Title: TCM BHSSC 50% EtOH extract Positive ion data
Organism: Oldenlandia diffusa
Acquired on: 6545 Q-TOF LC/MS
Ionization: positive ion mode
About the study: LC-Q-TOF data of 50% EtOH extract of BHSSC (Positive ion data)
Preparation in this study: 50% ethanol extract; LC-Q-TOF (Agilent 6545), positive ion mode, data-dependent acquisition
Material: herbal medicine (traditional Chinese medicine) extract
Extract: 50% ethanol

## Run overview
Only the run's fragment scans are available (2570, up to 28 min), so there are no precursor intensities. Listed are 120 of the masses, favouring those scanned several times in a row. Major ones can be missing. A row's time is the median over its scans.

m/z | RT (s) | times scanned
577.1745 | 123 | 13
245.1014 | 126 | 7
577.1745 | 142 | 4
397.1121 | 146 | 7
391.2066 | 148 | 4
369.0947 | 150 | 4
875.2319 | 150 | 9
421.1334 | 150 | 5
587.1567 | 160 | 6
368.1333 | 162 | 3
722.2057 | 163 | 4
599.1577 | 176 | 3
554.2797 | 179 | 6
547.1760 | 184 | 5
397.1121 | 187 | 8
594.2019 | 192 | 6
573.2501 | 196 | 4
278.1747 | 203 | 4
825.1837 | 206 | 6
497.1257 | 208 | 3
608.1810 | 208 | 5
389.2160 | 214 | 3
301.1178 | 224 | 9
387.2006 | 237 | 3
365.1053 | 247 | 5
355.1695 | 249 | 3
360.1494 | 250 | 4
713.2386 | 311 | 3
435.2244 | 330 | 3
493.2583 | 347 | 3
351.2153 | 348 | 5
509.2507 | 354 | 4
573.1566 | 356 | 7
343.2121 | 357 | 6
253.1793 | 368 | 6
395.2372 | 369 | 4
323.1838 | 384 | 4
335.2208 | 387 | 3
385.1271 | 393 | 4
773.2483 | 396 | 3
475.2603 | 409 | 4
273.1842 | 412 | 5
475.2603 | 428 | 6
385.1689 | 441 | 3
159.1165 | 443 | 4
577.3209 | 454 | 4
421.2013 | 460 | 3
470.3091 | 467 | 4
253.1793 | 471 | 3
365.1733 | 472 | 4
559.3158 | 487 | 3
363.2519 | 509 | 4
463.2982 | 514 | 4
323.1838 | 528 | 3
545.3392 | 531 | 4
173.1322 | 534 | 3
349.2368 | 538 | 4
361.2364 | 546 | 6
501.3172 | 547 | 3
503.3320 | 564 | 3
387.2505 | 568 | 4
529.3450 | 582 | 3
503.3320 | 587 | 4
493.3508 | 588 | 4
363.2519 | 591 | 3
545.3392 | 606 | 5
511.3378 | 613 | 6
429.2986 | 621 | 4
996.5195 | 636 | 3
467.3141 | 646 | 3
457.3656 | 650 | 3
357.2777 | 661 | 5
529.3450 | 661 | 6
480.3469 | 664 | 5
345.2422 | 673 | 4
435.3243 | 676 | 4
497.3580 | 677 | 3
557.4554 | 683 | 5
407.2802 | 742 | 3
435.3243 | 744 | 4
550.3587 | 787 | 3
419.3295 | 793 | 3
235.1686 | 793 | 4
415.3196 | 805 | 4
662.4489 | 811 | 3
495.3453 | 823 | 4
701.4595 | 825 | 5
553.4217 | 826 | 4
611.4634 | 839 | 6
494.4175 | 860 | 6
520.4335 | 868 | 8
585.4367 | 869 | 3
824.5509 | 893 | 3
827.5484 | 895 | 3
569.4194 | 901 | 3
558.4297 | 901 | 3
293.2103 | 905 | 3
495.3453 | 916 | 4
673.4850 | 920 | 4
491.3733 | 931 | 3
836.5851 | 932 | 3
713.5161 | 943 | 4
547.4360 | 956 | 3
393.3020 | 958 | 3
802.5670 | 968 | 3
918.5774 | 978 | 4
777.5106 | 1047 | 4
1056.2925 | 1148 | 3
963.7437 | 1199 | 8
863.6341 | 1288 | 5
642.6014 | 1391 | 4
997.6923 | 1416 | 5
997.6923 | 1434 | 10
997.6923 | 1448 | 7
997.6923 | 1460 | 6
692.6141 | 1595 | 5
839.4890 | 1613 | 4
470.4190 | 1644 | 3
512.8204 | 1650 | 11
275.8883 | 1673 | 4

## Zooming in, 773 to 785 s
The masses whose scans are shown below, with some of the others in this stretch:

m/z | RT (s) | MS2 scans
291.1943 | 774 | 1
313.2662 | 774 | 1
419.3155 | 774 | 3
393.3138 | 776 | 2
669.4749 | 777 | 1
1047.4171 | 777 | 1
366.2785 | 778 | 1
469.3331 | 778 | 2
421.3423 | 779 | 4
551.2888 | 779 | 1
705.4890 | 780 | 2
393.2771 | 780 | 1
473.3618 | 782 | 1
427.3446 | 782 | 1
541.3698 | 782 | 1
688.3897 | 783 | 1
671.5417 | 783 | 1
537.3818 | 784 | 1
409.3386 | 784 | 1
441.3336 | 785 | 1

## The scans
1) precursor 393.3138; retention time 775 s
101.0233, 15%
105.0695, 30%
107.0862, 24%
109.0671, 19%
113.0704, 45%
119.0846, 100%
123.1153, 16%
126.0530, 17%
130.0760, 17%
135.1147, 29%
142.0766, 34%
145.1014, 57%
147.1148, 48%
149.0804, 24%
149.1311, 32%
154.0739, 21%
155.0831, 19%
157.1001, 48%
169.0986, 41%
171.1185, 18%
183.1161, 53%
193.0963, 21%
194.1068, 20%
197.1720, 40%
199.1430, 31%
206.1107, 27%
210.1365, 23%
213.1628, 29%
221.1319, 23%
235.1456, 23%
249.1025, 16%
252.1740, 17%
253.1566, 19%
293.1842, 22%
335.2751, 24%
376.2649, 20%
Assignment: Fragments with one fitting formula: 145.1014 C11H13+, 113.0704 C5H9N2O+, 107.0862 C8H11+, 105.0695 C8H9+, 101.0233 C4H5O3+. No confident formula. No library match.

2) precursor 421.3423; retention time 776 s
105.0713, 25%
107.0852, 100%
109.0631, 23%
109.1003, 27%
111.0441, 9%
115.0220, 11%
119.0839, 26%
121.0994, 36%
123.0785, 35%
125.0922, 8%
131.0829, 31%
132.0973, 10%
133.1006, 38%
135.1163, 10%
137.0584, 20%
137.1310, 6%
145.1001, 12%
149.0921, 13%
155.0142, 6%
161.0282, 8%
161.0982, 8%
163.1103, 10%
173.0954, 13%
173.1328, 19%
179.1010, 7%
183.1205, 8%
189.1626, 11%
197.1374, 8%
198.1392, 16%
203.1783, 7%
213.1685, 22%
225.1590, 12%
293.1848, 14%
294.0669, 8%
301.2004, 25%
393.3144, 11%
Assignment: Fragments with one fitting formula: 173.1328 C13H17+, 135.1163 C10H15+, 133.1006 C10H13+, 107.0852 C8H11+. Ranked ion formulas (unconfirmed): C25H45N2O3+ 0.35. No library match.

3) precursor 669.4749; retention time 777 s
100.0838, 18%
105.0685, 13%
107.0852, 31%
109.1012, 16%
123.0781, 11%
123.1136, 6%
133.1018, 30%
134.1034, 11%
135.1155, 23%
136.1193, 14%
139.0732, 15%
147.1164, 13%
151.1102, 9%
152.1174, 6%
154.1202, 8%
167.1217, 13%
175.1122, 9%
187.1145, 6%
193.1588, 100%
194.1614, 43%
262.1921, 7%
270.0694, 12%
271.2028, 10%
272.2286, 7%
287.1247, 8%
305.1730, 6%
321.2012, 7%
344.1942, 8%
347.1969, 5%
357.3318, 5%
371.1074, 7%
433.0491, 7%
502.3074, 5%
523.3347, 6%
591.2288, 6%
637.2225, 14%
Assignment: Fragments with one fitting formula: 147.1164 C11H15+, 133.1018 C10H13+, 109.1012 C8H13+, 107.0852 C8H11+. No confident formula. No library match.

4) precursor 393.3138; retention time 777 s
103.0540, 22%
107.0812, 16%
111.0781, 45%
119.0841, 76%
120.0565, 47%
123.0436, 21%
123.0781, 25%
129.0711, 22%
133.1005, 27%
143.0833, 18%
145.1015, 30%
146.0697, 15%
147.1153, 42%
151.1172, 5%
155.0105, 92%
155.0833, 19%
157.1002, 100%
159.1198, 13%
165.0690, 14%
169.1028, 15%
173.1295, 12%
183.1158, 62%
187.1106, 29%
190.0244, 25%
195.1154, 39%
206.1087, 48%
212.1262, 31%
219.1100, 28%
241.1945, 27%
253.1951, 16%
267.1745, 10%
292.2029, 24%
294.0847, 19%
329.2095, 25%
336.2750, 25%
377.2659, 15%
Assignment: Fragments with one fitting formula: 145.1015 C11H13+, 133.1005 C10H13+, 103.0540 C8H7+. No confident formula. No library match.

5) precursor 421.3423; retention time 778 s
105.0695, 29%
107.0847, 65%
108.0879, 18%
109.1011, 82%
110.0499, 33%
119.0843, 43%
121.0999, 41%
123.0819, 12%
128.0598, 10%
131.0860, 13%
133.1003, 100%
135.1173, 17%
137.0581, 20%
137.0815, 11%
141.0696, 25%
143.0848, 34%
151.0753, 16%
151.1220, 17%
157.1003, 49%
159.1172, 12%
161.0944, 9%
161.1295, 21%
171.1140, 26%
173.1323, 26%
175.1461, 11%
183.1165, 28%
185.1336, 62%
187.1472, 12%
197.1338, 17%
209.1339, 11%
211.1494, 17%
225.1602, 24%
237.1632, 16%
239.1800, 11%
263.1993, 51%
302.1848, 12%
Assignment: Fragments with one fitting formula: 173.1323 C13H17+, 159.1172 C12H15+, 143.0848 C11H11+, 141.0696 C11H9+, 135.1173 C10H15+, 131.0860 C10H11+, 109.1011 C8H13+, 105.0695 C8H9+. Ranked ion formulas (unconfirmed): C25H45N2O3+ 0.38. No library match.

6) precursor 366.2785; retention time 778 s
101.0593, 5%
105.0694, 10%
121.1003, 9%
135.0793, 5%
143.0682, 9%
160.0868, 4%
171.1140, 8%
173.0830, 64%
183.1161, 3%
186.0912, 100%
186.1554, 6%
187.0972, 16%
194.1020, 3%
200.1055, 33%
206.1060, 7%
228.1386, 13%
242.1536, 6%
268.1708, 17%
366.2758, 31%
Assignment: C25H36NO+; most likely C25H35NO as [M+H]+. No structure assigned. Estimated probability 0.95. Likely class: Quinolines and derivatives.
Candidates for C25H35NO [M+H]+, with the chance of each: 49% 1-methyl-2-[(6Z,9Z)-pentadeca-6,9-dienyl]quinolin-4-one, CCCCCC=CCC=CCCCCCc1cc(=O)c2ccccc2n1C; 51% other
Assigned peaks: m/z 105.0694 C8H9+; m/z 121.1003 C9H13+; m/z 135.0793 C9H11O+; m/z 186.0912 C12H12NO+; m/z 200.1055 C13H14NO+; m/z 228.1386 C15H18NO+; m/z 242.1536 C16H20NO+; m/z 268.1708 C18H22NO+ loss of C7H14; m/z 366.2758 C25H36NO+ (precursor)

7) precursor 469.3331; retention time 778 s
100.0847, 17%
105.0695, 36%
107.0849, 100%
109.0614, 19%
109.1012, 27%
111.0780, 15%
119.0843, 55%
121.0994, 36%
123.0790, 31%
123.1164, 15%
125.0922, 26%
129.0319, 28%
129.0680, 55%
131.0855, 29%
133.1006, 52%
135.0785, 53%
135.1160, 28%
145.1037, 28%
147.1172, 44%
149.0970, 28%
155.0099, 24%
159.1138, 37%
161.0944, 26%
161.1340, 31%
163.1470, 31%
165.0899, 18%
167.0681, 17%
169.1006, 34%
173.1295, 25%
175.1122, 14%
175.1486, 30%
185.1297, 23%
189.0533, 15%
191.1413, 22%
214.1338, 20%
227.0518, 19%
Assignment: The ion is C30H45O4+. Estimated probability 0.90.
Assigned peaks: m/z 105.0695 C8H9+; m/z 107.0849 C8H11+; m/z 109.1012 C8H13+; m/z 119.0843 C9H11+; m/z 121.0994 C9H13+; m/z 123.0790 C8H11O+; m/z 123.1164 C9H15+; m/z 129.0319 C9H5O+; m/z 129.0680 C10H9+; m/z 131.0855 C10H11+; m/z 133.1006 C10H13+; m/z 135.0785 C9H11O+; m/z 135.1160 C10H15+; m/z 147.1172 C11H15+; m/z 161.0944 C11H13O+; m/z 163.1470 C12H19+; m/z 165.0899 C10H13O2+; m/z 169.1006 C13H13+; m/z 175.1122 C12H15O+; m/z 175.1486 C13H19+; m/z 189.0533 C11H9O3+; m/z 191.1413 C13H19O+

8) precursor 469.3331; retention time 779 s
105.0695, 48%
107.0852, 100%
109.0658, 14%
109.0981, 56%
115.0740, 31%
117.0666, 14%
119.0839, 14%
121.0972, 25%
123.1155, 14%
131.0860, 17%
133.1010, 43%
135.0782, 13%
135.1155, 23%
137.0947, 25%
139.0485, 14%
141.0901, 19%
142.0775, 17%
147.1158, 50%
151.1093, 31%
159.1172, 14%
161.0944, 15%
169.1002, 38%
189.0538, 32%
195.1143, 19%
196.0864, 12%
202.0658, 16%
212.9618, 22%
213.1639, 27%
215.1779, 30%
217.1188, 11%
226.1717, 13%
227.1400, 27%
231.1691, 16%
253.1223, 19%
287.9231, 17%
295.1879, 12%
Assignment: Ion formula probably C30H45O4+. Estimated probability 0.54.
Assigned peaks: m/z 105.0695 C8H9+; m/z 107.0852 C8H11+; m/z 109.0658 C7H9O+; m/z 115.0740 C6H11O2+; m/z 119.0839 C9H11+; m/z 123.1155 C9H15+; m/z 131.0860 C10H11+; m/z 133.1010 C10H13+; m/z 135.1155 C10H15+; m/z 137.0947 C9H13O+; m/z 141.0901 C8H13O2+; m/z 147.1158 C11H15+; m/z 159.1172 C12H15+; m/z 161.0944 C11H13O+; m/z 169.1002 C13H13+; m/z 189.0538 C11H9O3+; m/z 213.1639 C16H21+; m/z 215.1779 C16H23+; m/z 253.1223 C17H17O2+; m/z 295.1879 C17H27O4+

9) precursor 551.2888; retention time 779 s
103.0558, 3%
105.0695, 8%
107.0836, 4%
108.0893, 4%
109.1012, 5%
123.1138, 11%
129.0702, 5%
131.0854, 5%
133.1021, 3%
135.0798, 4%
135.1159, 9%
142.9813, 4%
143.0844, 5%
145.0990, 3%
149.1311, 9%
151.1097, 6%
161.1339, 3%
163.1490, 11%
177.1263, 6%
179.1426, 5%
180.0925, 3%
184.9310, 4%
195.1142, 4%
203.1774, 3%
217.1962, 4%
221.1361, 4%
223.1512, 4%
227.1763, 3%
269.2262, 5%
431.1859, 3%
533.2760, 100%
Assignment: Neutral losses: H2O to 533.2760. Ranked ion formulas (unconfirmed): C33H40N2NaO4+ 0.86. The first would be C33H40N2O4 as [M+Na]+. Assuming C33H40N2NaO4+: peaks explained: 533.2760 C33H38N2NaO3+, 269.2262 C20H29+, 179.1426 C12H19O+, 177.1263 C12H17O+, 163.1490 C12H19+, 151.1097 C8H16NaO+, 149.1311 C11H17+, 143.0844 C11H11+, 135.1159 C10H15+, 135.0798 C9H11O+, 131.0854 C10H11+, 129.0702 C10H9+, 109.1012 C8H13+, 105.0695 C8H9+. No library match.

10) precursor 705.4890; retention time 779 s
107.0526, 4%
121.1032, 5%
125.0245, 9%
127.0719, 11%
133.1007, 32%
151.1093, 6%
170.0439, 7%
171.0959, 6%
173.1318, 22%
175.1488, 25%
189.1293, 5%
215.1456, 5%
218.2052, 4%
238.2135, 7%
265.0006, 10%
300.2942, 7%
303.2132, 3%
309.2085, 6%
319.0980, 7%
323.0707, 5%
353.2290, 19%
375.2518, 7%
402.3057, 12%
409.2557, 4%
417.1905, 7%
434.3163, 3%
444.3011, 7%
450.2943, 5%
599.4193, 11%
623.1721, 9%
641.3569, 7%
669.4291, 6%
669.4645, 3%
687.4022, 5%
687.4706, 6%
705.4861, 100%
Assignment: Neutral losses: 2 H2O to 669.4645. Fragments with one fitting formula: 133.1007 C10H13+. No confident formula. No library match.

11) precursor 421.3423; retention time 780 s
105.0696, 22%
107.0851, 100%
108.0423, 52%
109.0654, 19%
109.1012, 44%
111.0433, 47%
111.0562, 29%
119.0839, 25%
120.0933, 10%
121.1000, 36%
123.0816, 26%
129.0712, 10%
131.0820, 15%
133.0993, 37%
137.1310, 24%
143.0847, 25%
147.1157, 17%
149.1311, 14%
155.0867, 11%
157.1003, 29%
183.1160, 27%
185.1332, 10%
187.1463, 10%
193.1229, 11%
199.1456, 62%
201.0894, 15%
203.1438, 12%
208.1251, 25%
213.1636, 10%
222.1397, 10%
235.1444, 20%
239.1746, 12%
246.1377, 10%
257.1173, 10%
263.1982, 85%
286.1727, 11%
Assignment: Fragments with one fitting formula: 111.0562 C5H7N2O+, 109.1012 C8H13+, 109.0654 C7H9O+, 107.0851 C8H11+, 105.0696 C8H9+. No confident formula. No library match.

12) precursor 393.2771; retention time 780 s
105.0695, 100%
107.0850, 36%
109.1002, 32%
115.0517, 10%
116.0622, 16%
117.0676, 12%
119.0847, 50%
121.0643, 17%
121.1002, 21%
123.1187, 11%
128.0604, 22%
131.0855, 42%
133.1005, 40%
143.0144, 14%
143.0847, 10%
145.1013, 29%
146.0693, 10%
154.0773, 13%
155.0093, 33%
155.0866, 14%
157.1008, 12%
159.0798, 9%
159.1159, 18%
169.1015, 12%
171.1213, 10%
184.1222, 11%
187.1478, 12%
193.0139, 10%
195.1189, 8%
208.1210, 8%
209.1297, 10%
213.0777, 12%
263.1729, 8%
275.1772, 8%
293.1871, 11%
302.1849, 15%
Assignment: Fragments with one fitting formula: 169.1015 C13H13+, 157.1008 C12H13+, 145.1013 C11H13+, 133.1005 C10H13+, 131.0855 C10H11+, 107.0850 C8H11+, 105.0695 C8H9+. No confident formula. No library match.

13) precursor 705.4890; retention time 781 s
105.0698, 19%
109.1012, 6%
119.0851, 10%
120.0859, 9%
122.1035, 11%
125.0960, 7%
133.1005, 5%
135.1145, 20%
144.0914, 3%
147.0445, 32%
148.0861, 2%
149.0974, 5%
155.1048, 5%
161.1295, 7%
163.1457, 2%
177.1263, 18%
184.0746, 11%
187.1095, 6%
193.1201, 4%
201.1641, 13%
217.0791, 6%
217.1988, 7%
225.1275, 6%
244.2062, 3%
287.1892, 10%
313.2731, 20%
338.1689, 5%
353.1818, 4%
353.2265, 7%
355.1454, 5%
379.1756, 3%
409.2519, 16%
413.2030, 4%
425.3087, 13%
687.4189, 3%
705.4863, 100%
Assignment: Fragments with one fitting formula: 133.1005 C10H13+, 119.0851 C9H11+, 109.1012 C8H13+, 105.0698 C8H9+. No confident formula. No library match.

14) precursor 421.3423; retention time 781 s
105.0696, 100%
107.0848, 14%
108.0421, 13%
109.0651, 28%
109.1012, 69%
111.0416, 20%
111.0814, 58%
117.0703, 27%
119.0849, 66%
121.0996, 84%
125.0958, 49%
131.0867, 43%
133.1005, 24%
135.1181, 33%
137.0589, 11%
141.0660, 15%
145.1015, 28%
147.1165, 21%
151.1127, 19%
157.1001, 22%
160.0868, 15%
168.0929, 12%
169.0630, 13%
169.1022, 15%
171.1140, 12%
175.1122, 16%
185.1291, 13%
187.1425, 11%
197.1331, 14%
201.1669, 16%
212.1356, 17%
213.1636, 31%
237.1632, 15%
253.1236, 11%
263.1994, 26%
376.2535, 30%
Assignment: Fragments with one fitting formula: 147.1165 C11H15+, 145.1015 C11H13+, 133.1005 C10H13+, 119.0849 C9H11+, 117.0703 C9H9+, 111.0814 C7H11O+, 109.1012 C8H13+, 105.0696 C8H9+. Ranked ion formulas (unconfirmed): C25H45N2O3+ 0.43. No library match.

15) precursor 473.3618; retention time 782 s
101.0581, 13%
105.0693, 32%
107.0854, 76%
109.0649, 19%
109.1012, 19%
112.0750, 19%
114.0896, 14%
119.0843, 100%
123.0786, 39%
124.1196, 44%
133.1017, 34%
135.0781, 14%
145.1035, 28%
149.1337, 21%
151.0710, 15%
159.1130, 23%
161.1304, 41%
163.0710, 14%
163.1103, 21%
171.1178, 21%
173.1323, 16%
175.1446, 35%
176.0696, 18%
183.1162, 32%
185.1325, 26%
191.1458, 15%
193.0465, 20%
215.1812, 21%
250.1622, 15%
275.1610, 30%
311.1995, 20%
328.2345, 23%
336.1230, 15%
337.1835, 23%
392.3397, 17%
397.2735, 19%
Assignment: The ion is C30H49O4+.

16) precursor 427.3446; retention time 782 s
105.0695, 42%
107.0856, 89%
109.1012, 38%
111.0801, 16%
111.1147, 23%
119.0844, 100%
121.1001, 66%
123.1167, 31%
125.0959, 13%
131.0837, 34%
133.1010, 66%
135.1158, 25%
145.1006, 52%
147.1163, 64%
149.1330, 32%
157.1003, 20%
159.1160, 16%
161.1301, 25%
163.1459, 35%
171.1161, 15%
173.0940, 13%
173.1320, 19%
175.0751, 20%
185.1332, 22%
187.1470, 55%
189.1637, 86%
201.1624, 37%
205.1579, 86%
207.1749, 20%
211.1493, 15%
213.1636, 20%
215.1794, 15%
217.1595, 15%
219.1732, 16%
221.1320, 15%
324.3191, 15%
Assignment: Fragments with one fitting formula: 173.1320 C13H17+, 171.1161 C13H15+, 149.1330 C11H17+, 147.1163 C11H15+, 145.1006 C11H13+, 133.1010 C10H13+, 123.1167 C9H15+, 109.1012 C8H13+, 107.0856 C8H11+, 105.0695 C8H9+. Ranked ion formulas (unconfirmed): C25H47O5+ 0.31. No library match.

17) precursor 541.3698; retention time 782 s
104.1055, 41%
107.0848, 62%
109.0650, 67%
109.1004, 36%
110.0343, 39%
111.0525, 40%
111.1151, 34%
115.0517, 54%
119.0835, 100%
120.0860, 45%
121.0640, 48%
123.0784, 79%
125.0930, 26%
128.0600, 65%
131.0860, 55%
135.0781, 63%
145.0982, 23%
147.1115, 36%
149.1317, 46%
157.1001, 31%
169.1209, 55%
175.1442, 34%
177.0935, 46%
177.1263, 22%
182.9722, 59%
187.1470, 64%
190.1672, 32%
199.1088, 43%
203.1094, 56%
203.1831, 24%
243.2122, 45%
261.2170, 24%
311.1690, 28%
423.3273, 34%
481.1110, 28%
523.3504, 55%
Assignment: Fragments with one fitting formula: 149.1317 C11H17+, 147.1115 C6H15N2O2+, 131.0860 C10H11+, 111.1151 C8H15+, 104.1055 C5H14NO+. Often a marker: 104.1055 (choline); isomers are possible. No confident formula. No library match.

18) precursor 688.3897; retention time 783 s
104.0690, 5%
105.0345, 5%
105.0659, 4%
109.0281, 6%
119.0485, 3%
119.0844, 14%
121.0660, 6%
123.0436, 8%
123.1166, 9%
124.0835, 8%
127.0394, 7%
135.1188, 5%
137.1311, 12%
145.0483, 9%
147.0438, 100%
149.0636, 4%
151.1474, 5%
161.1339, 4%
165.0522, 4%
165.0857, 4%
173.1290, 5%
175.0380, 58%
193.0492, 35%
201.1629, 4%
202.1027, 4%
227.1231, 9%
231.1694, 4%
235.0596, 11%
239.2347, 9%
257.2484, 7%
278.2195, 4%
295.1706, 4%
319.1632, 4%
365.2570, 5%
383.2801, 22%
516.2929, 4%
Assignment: Ion formula probably C34H58NO13+. Estimated probability 0.57.
Assigned peaks: m/z 105.0345 C7H5O+; m/z 109.0281 C6H5O2+; m/z 119.0844 C9H11+; m/z 123.0436 C7H7O2+; m/z 123.1166 C9H15+; m/z 127.0394 C6H7O3+; m/z 137.1311 C10H17+; m/z 145.0483 C6H9O4+; m/z 147.0438 C9H7O2+; m/z 151.1474 C11H19+; m/z 175.0380 C10H7O3+; m/z 193.0492 C10H9O4+; m/z 235.0596 C12H11O5+; m/z 239.2347 C16H31O+; m/z 257.2484 C16H33O2+; m/z 295.1706 C20H23O2+

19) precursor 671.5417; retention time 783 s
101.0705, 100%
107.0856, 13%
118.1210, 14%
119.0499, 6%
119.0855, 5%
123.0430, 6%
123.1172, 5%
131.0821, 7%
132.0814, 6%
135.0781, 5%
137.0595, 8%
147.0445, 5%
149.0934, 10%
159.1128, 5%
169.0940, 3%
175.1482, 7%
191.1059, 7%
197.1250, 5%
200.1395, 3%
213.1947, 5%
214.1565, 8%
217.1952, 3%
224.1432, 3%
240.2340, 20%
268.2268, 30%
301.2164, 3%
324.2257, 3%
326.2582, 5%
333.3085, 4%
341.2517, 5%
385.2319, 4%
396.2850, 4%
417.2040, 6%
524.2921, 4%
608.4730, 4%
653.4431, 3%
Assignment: Fragments with one fitting formula: 132.0814 C9H10N+, 118.1210 C6H16NO+, 107.0856 C8H11+, 101.0705 C4H9N2O+. No confident formula. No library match.

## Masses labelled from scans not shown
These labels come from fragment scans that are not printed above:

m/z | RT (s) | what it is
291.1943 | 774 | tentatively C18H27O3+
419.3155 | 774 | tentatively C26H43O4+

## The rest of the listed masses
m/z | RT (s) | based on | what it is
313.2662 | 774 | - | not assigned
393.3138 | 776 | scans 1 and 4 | not assigned
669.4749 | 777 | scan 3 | not assigned
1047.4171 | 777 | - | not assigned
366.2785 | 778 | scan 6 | probably C25H35NO [M+H]+
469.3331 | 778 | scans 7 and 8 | C30H45O4+
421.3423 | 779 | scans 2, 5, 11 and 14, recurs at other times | not assigned (perhaps background, or a peak's tail)
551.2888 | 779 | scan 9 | not assigned
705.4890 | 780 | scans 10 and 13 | not assigned
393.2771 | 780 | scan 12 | not assigned
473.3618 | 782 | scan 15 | probably C30H49O4+
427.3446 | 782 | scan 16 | not assigned
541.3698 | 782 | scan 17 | not assigned
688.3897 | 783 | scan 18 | tentatively C34H58NO13+
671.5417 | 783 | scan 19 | not assigned
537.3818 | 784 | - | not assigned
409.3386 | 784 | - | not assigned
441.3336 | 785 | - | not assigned